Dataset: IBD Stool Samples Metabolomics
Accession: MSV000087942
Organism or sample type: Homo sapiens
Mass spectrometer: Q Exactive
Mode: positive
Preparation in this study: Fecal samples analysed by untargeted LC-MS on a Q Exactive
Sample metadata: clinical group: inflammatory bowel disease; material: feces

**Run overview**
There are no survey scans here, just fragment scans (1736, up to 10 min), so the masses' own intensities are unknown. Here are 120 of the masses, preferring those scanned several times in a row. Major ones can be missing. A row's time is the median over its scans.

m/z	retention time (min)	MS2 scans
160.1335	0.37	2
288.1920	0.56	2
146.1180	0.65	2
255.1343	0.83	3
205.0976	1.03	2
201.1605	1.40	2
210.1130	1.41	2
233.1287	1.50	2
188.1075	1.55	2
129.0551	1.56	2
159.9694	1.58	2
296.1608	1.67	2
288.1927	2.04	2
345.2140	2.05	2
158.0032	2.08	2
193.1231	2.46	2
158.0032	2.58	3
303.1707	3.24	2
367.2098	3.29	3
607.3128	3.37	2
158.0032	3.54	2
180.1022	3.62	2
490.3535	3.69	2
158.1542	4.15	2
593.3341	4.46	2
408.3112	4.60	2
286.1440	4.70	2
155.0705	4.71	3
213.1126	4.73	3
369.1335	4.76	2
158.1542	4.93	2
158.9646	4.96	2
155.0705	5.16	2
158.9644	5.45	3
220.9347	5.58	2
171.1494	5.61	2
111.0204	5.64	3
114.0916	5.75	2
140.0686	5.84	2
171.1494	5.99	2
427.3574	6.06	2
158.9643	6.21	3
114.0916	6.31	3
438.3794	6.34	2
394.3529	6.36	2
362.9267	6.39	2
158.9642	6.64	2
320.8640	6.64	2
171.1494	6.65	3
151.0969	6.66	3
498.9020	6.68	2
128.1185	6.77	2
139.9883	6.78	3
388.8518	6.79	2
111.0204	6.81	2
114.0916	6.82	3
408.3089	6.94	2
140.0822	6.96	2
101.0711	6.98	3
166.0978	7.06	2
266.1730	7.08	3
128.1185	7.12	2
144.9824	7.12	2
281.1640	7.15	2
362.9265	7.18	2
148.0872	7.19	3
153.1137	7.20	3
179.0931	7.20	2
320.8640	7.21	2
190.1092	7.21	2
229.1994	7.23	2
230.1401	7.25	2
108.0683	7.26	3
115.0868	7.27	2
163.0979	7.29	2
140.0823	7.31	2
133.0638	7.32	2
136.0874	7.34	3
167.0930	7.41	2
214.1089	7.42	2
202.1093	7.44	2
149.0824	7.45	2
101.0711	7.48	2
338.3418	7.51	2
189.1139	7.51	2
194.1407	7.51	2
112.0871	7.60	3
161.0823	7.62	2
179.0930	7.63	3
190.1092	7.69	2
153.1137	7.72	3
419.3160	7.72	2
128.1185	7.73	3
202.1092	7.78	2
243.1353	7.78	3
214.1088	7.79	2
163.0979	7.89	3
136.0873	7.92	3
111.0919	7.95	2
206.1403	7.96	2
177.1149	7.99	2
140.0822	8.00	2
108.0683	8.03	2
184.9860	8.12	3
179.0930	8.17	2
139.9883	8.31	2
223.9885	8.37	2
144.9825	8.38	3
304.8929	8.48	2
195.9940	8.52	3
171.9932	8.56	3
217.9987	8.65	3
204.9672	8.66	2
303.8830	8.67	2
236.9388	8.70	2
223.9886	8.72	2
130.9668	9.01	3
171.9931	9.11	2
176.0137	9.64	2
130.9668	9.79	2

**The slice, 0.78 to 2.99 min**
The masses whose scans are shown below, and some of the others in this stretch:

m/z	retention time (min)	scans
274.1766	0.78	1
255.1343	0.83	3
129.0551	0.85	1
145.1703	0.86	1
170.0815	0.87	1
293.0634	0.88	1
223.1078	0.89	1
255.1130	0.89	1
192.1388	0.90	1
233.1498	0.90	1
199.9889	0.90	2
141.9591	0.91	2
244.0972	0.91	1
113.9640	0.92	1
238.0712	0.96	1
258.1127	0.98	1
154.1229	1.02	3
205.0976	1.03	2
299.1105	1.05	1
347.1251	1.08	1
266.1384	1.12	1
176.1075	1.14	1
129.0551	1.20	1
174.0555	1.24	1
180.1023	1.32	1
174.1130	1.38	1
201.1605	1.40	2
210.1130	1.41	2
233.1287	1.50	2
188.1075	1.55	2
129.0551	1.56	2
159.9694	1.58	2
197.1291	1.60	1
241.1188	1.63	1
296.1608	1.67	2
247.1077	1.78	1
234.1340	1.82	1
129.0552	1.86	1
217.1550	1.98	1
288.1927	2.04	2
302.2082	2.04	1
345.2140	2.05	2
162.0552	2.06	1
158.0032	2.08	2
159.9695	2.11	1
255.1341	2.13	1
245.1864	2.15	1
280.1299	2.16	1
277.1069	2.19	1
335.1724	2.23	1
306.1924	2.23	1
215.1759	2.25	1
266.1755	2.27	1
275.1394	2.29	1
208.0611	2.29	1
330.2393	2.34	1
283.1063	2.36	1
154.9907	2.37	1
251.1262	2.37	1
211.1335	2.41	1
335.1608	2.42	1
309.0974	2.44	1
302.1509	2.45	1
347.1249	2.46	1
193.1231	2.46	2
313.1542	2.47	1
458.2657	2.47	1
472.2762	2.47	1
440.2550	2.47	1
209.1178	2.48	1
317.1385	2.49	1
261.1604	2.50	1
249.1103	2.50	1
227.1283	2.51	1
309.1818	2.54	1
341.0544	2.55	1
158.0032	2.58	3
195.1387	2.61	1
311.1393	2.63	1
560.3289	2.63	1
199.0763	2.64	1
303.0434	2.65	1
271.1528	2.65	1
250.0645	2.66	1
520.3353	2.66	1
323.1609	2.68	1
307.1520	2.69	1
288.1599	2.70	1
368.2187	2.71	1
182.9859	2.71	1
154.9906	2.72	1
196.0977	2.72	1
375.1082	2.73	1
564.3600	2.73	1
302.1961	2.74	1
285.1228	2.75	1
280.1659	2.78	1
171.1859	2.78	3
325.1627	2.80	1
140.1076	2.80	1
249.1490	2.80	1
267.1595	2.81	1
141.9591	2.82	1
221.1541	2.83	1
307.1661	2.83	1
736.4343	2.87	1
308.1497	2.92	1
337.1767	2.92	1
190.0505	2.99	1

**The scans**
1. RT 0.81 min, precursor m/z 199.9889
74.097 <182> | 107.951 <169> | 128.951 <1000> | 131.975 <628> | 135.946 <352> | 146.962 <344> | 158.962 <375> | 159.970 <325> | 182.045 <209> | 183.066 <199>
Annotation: Reads as inorganic or metal-containing ion.

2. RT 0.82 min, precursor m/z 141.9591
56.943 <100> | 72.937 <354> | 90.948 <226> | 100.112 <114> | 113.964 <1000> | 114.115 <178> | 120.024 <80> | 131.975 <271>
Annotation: Reads as inorganic or metal-containing ion.

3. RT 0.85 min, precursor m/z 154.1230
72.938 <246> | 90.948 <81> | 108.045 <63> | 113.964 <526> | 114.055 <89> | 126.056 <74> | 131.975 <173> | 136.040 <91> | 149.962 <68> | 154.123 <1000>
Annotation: Best ion formula, uncertain: C9H16NO+. A better scan would help confirm this.

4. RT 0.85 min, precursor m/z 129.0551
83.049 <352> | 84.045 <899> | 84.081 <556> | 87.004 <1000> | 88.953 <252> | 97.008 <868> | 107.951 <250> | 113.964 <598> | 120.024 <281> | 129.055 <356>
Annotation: Mass differences fit CH2O2 to 83.049. Small ions: 84.045 C4H6NO+, 83.049 C5H7O+. No confident formula. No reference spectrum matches.

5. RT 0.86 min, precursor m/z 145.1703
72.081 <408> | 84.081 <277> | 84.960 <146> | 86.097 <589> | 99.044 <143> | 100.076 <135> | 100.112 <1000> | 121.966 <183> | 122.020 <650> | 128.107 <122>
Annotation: C8H21N2+; most likely C8H20N2 as [M+H]+. No structure assigned.
Assigned peaks: 100.112 C6H14N+; 86.097 C5H12N+; 72.081 C4H10N+

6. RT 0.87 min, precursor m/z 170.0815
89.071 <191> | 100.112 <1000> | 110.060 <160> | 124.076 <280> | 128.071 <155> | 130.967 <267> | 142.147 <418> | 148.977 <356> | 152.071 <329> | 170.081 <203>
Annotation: C8H12NO3+; most likely C8H11NO3 as [M+H]+. No structure assigned. Some main peaks are unassigned, so the spectrum may be mixed.

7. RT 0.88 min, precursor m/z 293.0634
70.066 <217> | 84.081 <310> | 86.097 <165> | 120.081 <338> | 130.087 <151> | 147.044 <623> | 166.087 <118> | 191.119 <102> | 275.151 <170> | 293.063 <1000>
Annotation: Small ions: 130.087 C6H12NO2+, 86.097 C5H12N+, 84.081 C5H10N+, 70.066 C4H8N+. No confident formula. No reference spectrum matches.

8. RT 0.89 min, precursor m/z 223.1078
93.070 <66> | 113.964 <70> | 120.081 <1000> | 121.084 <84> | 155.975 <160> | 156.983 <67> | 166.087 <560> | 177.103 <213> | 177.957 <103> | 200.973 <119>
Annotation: Likely Glycyl-phenylalanine, NCC(=O)NC(Cc1ccccc1)C(=O)O or a close isomer (C11H14N2O3, [M+H]+). Class: Carboxylic acids and derivatives.
Assigned peaks: 177.103 C10H13N2O+; 166.087 C9H12NO2+; 120.081 C8H10N+; 93.070 C7H9+

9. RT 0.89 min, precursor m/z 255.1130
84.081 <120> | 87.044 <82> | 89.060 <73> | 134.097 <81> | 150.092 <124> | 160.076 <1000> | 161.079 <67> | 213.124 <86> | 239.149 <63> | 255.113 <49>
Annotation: Best ion formula, uncertain: C15H15N2O2+. The call may need more than this one scan.
Assigned peaks: 255.113 C15H15N2O2+ (precursor); 160.076 C10H10NO+; 150.092 C9H12NO+; 134.097 C9H12N+; 87.044 C4H7O2+; 84.081 C5H10N+
Structure candidates for C15H14N2O2 [M+H]+, most likely first: 3-(1H-indol-3-yl)-2-pyrrol-1-ylpropanoic acid, O=C(O)C(Cc1c[nH]c2ccccc12)n1cccc1 37%; none of these 63%

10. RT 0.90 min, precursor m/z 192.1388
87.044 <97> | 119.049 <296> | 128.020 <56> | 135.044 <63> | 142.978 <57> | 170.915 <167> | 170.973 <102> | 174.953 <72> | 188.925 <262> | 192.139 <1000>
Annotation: Ion formula C12H18NO+; adduct and structure open. A better scan would help confirm this.

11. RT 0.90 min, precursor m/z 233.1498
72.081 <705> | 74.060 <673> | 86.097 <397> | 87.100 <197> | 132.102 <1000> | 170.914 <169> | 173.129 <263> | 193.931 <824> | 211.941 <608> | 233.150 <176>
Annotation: C10H21N2O4+; most likely C10H20N2O4 as [M+H]+. No structure assigned. Class: Carboxylic acids and derivatives. A better scan would help confirm this.
Assigned peaks: 233.150 C10H21N2O4+ (precursor); 173.129 C8H17N2O2+; 132.102 C6H14NO2+; 86.097 C5H12N+; 74.060 C3H8NO+; 72.081 C4H10N+

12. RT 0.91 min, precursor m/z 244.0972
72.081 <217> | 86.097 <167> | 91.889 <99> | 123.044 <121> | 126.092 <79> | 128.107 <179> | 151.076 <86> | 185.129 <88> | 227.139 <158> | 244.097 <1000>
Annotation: Best ion formula, uncertain: C14H14NO3+. A better scan would help confirm this.

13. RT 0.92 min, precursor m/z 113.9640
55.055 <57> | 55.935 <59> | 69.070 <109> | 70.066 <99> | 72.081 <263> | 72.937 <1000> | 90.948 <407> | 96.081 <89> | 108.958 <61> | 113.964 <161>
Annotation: Likely iron adduct ion: FeC2H4NO+.

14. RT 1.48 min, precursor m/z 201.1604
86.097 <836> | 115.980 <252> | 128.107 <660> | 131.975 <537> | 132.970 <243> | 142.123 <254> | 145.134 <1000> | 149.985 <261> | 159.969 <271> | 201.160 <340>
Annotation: C10H21N2O2+; most likely C10H20N2O2 as [M+H]+. No structure assigned.
Assigned peaks: 201.160 C10H21N2O2+ (precursor); 145.134 C7H17N2O+; 142.123 C8H16NO+; 128.107 C7H14NO+; 86.097 C5H12N+
Structure candidates for C10H20N2O2 [M+H]+, most likely first: CCC(=O)NCCCCCNC(C)=O (in silico) 15%; none of these 85%

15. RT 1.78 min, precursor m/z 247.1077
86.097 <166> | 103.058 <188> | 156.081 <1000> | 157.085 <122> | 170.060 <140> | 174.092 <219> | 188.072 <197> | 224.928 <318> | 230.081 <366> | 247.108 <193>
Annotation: C13H15N2O3+; most likely C13H14N2O3 as [M+H]+. No structure assigned.
Assigned peaks: 247.108 C13H15N2O3+ (precursor); 230.081 C13H12NO3+; 188.072 C11H10NO2+; 174.092 C11H12NO+; 170.060 C11H8NO+; 156.081 C11H10N+
Structure candidates for C13H14N2O3 [M+H]+, most likely first: O=C(O)C1Cc2c([nH]c3ccccc23)C(CO)N1 43%; 2-amino-5-(1H-indol-3-yl)-4-oxopentanoic acid, NC(CC(=O)Cc1c[nH]c2ccccc12)C(=O)O 4%; none of these 53%

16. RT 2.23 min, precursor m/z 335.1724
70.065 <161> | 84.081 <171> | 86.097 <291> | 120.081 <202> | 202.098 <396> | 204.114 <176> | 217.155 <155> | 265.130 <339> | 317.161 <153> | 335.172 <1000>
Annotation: Mass differences fit H2O to 317.161. Ranked ion formulas (unconfirmed): C16H23N4O4+, score 0.69. The first would be C16H22N4O4 as [M+H]+. Assuming C16H23N4O4+: assigned ions: 317.161 C16H21N4O3+, 265.130 C12H17N4O3+, 204.114 C11H14N3O+, 202.098 C11H12N3O+, 120.081 C8H10N+, 86.097 C5H12N+, 84.081 C5H10N+, 70.065 C4H8N+. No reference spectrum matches.

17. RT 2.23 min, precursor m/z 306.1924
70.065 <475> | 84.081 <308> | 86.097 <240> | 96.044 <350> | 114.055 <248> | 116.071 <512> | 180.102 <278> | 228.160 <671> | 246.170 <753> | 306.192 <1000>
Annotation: Best ion formula, uncertain: C14H28NO6+. A better scan would help confirm this.
Assigned peaks: 306.192 C14H28NO6+ (precursor); 246.170 C12H24NO4+; 228.160 C12H22NO3+; 116.071 C5H10NO2+; 114.055 C5H8NO2+; 96.044 C5H6NO+; 86.097 C5H12N+; 84.081 C5H10N+; 70.065 C4H8N+

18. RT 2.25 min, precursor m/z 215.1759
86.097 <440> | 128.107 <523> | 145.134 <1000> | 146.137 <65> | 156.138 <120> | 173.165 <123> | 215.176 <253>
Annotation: Level 3: related to the [M+H]+ ion of a known compound, CCC(=O)NCCCCCNC(C)=O, with +CH2 (+14.0157 Da). So [M+H]+ of C11H22N2O2. Suggests one more CH2 (methylated form or homolog).
Assigned peaks: 215.176 C11H23N2O2+ (precursor); 173.165 C9H21N2O+; 156.138 C9H18NO+; 145.134 C7H17N2O+; 128.107 C7H14NO+; 86.097 C5H12N+

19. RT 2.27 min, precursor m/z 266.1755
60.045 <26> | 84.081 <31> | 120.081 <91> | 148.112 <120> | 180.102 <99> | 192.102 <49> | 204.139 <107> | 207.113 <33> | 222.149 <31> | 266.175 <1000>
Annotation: Ion formula C15H24NO3+; adduct and structure open.
Assigned peaks: 266.175 C15H24NO3+ (precursor); 222.149 C13H20NO2+; 204.139 C13H18NO+; 192.102 C11H14NO2+; 180.102 C10H14NO2+; 148.112 C10H14N+; 120.081 C8H10N+; 84.081 C5H10N+; 60.045 C2H6NO+

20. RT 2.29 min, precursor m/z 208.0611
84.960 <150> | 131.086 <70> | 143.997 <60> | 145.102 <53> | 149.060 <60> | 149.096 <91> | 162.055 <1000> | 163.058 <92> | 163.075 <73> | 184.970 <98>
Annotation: C10H10NO4+; most likely C10H9NO4 as [M+H]+. No structure assigned. A better scan would help confirm this.
Assigned peaks: 162.055 C9H8NO2+; 149.060 C9H9O2+

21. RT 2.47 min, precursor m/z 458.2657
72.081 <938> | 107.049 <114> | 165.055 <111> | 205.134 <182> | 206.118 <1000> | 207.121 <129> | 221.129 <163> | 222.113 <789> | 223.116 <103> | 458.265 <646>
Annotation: C25H36N3O5+; most likely C25H35N3O5 as [M+H]+. No structure assigned.
Assigned peaks: 458.265 C25H36N3O5+ (precursor); 222.113 C12H16NO3+; 221.129 C12H17N2O2+; 206.118 C12H16NO2+; 205.134 C12H17N2O+; 165.055 C9H9O3+; 107.049 C7H7O+; 72.081 C4H10N+
Structure candidates for C25H35N3O5 [M+H]+, most likely first: NCCCCN(CCCNC(=O)CCc1ccc(O)cc1)C(=O)CCc1ccc(O)c(O)c1 (in silico) 10%; NCCCCN(CCCNC(=O)CCc1ccc(O)c(O)c1)C(=O)CCc1ccc(O)cc1 (in silico) 6%; none of these 84%

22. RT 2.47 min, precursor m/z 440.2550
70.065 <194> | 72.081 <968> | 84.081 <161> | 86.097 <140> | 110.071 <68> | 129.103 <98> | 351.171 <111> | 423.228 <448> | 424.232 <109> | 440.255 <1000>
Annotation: Best ion formula, uncertain: C25H34N3O4+.
Assigned peaks: 440.255 C25H34N3O4+ (precursor); 423.228 C25H31N2O4+; 351.171 C21H23N2O3+; 129.103 C6H13N2O+; 110.071 C5H8N3+; 86.097 C5H12N+; 84.081 C5H10N+; 72.081 C4H10N+; 70.065 C4H8N+

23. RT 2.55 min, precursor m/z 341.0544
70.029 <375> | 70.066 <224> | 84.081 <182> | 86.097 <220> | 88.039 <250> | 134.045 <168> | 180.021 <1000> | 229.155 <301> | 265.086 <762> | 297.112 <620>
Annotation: C14H14ClN2O6+; most likely C14H13ClN2O6 as [M+H]+. No structure assigned. A better scan would help confirm this.
Assigned peaks: 180.021 C9H7ClNO+; 134.045 C4H8NO4+; 88.039 C3H6NO2+; 84.081 C5H10N+; 70.066 C4H8N+; 70.029 C3H4NO+
Structure candidates for C14H13ClN2O6 [M+H]+, most likely first: O=C(O)CC(NC(=O)Cc1cc2c(cc1Cl)NC(=O)C2)C(=O)O (in silico) 13%; none of these 87%

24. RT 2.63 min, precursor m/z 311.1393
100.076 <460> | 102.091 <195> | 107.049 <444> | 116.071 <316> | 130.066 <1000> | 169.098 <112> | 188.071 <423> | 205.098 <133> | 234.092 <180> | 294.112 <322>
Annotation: C18H19N2O3+; most likely C18H18N2O3 as [M+H]+. No structure assigned.
Assigned peaks: 294.112 C18H16NO3+; 234.092 C16H12NO+; 205.098 C11H13N2O2+; 188.071 C11H10NO2+; 169.098 C8H13N2O2+; 130.066 C9H8N+; 116.071 C5H10NO2+; 107.049 C7H7O+; 102.091 C5H12NO+; 100.076 C5H10NO+
Structure candidates for C18H18N2O3 [M+H]+, most likely first: O=C(O)C(Cc1c[nH]c2ccccc12)NCc1ccc(O)cc1 19%; none of these 81%

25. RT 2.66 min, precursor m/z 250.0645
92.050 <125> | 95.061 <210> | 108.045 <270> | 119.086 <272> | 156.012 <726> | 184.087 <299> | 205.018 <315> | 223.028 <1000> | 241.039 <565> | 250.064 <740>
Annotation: Ion formula C11H12N3O2S+; adduct and structure open.
Assigned peaks: 250.064 C11H12N3O2S+ (precursor); 184.087 C11H10N3+; 156.012 C6H6NO2S+; 119.086 C9H11+; 108.045 C6H6NO+; 95.061 C5H7N2+; 92.050 C6H6N+

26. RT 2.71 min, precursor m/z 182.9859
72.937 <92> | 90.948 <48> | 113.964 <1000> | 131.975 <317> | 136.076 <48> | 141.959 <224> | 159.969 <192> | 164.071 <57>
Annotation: Reads as inorganic or metal-containing ion.

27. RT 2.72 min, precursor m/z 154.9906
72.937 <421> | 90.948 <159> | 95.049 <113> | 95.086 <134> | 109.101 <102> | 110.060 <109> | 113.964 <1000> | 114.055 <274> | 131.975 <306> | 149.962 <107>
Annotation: Likely iron adduct ion: FeC4H7N2O+.

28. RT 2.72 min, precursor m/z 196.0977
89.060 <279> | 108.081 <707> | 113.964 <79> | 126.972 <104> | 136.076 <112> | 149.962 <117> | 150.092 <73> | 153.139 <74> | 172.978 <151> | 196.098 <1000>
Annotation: Best ion formula, uncertain: C10H14NO3+.
Assigned peaks: 196.098 C10H14NO3+ (precursor); 150.092 C9H12NO+; 136.076 C8H10NO+; 108.081 C7H10N+; 89.060 C4H9O2+
Structure candidates for C10H13NO3 [M+H]+, most likely first: 3-(5-formyl-2,4-dimethyl-1H-pyrrol-3-yl)propanoic acid, Cc1[nH]c(C=O)c(C)c1CCC(=O)O 13%; none of these 87%

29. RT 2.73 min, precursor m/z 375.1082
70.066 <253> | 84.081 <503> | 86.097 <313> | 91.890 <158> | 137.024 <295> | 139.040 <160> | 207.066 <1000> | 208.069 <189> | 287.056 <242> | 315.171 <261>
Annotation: Small ions: 139.040 C7H7O3+, 86.097 C5H12N+, 84.081 C5H10N+, 70.066 C4H8N+. No confident formula. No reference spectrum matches.

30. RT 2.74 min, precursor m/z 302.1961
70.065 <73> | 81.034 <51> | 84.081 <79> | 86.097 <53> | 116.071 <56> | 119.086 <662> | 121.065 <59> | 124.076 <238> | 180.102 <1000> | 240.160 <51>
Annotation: Best ion formula, uncertain: C15H28NO5+. A better scan would help confirm this.

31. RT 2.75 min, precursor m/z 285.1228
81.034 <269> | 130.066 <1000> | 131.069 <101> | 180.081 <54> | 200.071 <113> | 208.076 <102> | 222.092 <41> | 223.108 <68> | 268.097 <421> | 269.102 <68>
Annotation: [M+H]+ of C16H16N2O3; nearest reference O=C(O)C(Cc1c[nH]c2ccccc12)NCc1ccco1, or a close isomer.
Assigned peaks: 268.097 C16H14NO3+; 222.092 C15H12NO+; 208.076 C14H10NO+; 200.071 C12H10NO2+; 180.081 C13H10N+; 130.066 C9H8N+; 81.034 C5H5O+

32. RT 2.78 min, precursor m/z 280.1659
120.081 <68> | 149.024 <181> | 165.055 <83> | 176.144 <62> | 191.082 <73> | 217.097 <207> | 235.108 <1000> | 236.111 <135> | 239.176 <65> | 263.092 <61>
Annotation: Ion formula C14H22N3O3+; adduct and structure open.
Assigned peaks: 235.108 C12H15N2O3+; 217.097 C12H13N2O2+; 191.082 C10H11N2O2+; 176.144 C12H18N+; 165.055 C9H9O3+; 149.024 C8H5O3+; 120.081 C8H10N+

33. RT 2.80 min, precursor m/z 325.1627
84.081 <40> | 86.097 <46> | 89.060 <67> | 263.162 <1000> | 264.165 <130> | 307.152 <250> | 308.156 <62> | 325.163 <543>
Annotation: C15H26NaO6+; most likely C15H26O6 as [M+Na]+. No structure assigned.
Assigned peaks: 325.163 C15H26NaO6+ (precursor); 307.152 C15H24NaO5+; 263.162 C14H24NaO3+; 89.060 C4H9O2+

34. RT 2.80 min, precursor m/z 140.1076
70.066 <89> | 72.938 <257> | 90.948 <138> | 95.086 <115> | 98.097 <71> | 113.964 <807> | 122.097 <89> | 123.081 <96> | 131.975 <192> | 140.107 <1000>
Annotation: Best ion formula, uncertain: C8H14NO+. The call may need more than this one scan. Some main peaks are unassigned, so the spectrum may be mixed.

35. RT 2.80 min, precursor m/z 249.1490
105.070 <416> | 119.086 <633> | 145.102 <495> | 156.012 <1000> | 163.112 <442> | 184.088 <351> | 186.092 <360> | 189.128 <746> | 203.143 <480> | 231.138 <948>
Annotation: Ion formula C15H21O3+; adduct and structure open.
Assigned peaks: 231.138 C15H19O2+; 203.143 C14H19O+; 189.128 C13H17O+; 184.088 C13H12O+•; 163.112 C11H15O+; 145.102 C11H13+; 119.086 C9H11+; 105.070 C8H9+

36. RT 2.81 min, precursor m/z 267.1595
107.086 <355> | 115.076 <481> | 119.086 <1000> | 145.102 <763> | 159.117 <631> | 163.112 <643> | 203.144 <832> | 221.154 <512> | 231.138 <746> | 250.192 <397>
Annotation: Ion formula C15H23O4+; adduct and structure open.
Assigned peaks: 231.138 C15H19O2+; 221.154 C14H21O2+; 203.144 C14H19O+; 163.112 C11H15O+; 159.117 C12H15+; 145.102 C11H13+; 119.086 C9H11+; 115.076 C6H11O2+; 107.086 C8H11+

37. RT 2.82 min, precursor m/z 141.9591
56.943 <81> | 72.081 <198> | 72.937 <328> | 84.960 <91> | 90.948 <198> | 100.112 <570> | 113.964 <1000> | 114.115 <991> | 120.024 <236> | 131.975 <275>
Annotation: Reads as inorganic or metal-containing ion.

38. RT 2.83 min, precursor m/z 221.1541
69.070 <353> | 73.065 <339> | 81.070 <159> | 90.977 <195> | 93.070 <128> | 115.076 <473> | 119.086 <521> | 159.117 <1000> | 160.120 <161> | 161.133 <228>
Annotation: Ion formula C14H21O2+; adduct and structure open.
Assigned peaks: 161.133 C12H17+; 159.117 C12H15+; 119.086 C9H11+; 115.076 C6H11O2+; 93.070 C7H9+; 81.070 C6H9+; 73.065 C4H9O+; 69.070 C5H9+

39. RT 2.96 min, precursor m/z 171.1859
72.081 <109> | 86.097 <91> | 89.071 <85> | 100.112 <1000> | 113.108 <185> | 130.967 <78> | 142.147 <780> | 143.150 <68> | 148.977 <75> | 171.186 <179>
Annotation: C10H23N2+; most likely C10H22N2 as [M+H]+. No structure assigned.
Assigned peaks: 171.186 C10H23N2+ (precursor); 113.108 C6H13N2+; 100.112 C6H14N+; 86.097 C5H12N+; 72.081 C4H10N+
Structure candidates for C10H22N2 [M+H]+, most likely first: N,N,N',N'-tetraethylethene-1,2-diamine, CCN(C=CN(CC)CC)CC 17%; none of these 83%

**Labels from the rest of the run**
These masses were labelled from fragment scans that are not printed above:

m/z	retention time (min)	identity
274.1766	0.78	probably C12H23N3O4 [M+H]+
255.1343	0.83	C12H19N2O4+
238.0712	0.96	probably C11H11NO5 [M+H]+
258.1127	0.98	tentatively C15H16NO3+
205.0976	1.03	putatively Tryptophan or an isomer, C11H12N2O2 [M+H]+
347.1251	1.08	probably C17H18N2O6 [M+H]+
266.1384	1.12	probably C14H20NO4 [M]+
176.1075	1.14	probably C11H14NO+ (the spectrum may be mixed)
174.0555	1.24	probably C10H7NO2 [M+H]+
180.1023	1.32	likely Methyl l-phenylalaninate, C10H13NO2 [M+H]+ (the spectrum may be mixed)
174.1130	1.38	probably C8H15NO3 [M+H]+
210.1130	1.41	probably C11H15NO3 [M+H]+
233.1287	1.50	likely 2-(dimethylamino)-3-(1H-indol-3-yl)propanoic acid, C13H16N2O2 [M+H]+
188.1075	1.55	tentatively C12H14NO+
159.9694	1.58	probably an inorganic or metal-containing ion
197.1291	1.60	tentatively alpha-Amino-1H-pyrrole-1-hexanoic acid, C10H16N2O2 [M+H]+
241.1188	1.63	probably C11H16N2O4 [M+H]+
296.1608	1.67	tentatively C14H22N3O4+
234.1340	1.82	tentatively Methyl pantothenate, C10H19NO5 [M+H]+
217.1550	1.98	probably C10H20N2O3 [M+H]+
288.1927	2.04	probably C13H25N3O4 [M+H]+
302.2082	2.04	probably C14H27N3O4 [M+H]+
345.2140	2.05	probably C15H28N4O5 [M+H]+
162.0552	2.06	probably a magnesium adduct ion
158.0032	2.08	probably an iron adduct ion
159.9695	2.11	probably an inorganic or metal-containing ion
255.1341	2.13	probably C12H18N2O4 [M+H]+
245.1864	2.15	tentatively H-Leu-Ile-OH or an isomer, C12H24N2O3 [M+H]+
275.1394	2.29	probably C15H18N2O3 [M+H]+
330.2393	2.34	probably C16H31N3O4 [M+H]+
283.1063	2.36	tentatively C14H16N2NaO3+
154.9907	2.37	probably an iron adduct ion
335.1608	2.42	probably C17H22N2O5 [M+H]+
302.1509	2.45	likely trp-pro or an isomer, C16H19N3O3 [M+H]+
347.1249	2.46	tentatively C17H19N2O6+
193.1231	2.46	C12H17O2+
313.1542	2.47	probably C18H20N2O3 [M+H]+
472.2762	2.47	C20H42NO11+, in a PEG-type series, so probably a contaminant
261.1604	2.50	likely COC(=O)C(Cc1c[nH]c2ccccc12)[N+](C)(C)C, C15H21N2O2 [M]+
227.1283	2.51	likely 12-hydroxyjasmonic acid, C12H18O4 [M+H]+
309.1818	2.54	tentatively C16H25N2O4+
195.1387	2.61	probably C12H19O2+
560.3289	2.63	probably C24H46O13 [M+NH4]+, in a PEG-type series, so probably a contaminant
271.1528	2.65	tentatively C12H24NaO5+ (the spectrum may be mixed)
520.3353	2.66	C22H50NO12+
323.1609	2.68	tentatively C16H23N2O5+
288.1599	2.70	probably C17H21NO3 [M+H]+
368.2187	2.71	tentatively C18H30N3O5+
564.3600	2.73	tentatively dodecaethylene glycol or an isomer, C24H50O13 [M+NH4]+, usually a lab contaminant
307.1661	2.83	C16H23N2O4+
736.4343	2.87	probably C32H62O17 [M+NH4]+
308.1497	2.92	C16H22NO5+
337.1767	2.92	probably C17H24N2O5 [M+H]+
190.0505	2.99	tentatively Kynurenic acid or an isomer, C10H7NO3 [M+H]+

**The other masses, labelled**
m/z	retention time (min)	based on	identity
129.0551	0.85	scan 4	unknown
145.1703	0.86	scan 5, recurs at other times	probably C8H20N2 [M+H]+ (perhaps background, or a peak's tail)
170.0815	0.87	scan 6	probably C8H11NO3 [M+H]+ (the spectrum may be mixed)
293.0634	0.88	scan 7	unknown
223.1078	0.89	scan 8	likely Glycyl-phenylalanine or an isomer, C11H14N2O3 [M+H]+
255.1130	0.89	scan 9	tentatively C15H15N2O2+
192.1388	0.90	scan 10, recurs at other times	probably C12H18NO+ (perhaps background, or a peak's tail)
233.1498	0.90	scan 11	probably C10H20N2O4 [M+H]+
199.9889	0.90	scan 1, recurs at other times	probably an inorganic or metal-containing ion (perhaps background, or a peak's tail)
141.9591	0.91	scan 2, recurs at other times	probably an inorganic or metal-containing ion (perhaps background, or a peak's tail)
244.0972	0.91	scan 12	tentatively C14H14NO3+
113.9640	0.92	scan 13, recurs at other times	probably an iron adduct ion (perhaps background, or a peak's tail)
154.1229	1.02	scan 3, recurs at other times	tentatively C9H16NO+ (perhaps background, or a peak's tail)
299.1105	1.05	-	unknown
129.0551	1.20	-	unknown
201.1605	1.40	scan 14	probably C10H20N2O2 [M+H]+
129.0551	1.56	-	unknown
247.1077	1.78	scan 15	probably C13H14N2O3 [M+H]+
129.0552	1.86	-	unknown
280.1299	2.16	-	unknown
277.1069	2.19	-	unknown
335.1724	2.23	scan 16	unknown
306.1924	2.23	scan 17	tentatively C14H28NO6+
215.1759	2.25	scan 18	probably C11H22N2O2 [M+H]+
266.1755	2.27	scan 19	C15H24NO3+
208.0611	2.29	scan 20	probably C10H9NO4 [M+H]+
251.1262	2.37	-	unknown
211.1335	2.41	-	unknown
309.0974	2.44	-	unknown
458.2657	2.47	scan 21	probably C25H35N3O5 [M+H]+
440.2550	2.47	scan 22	tentatively C25H34N3O4+
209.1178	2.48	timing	probably [M+H-H2O]+ of the molecule that gives 227.1283 (likely 12-hydroxyjasmonic acid)
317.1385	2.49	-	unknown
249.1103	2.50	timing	probably [M+Na]+ of the molecule that gives 227.1283 (likely 12-hydroxyjasmonic acid)
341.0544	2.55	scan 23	probably C14H13ClN2O6 [M+H]+
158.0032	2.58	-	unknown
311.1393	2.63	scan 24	probably C18H18N2O3 [M+H]+
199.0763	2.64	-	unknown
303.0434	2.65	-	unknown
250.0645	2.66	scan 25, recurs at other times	C11H12N3O2S+ (perhaps background, or a peak's tail)
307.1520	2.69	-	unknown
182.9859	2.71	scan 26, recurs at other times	probably an inorganic or metal-containing ion (perhaps background, or a peak's tail)
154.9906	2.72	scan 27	probably an iron adduct ion
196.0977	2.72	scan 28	tentatively C10H14NO3+
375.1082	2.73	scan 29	unknown
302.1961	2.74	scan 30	tentatively C15H28NO5+
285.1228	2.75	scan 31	tentatively O=C(O)C(Cc1c[nH]c2ccccc12)NCc1ccco1 or an isomer, C16H16N2O3 [M+H]+
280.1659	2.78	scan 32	C14H22N3O3+
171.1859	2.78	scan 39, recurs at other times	probably C10H22N2 [M+H]+ (perhaps background, or a peak's tail)
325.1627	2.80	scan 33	probably C15H26O6 [M+Na]+
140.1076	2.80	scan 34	tentatively C8H14NO+ (the spectrum may be mixed)
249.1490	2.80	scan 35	C15H21O3+
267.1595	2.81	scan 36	C15H23O4+
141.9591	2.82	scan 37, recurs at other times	probably an inorganic or metal-containing ion (perhaps background, or a peak's tail)
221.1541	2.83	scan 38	C14H21O2+

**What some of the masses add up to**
- At 2.51 min, 3 masses probably come from one molecule, likely 12-hydroxyjasmonic acid (C12H18O4): 227.1283 [M+H]+, 249.1103 [M+Na]+ and 209.1178 [M+H-H2O]+.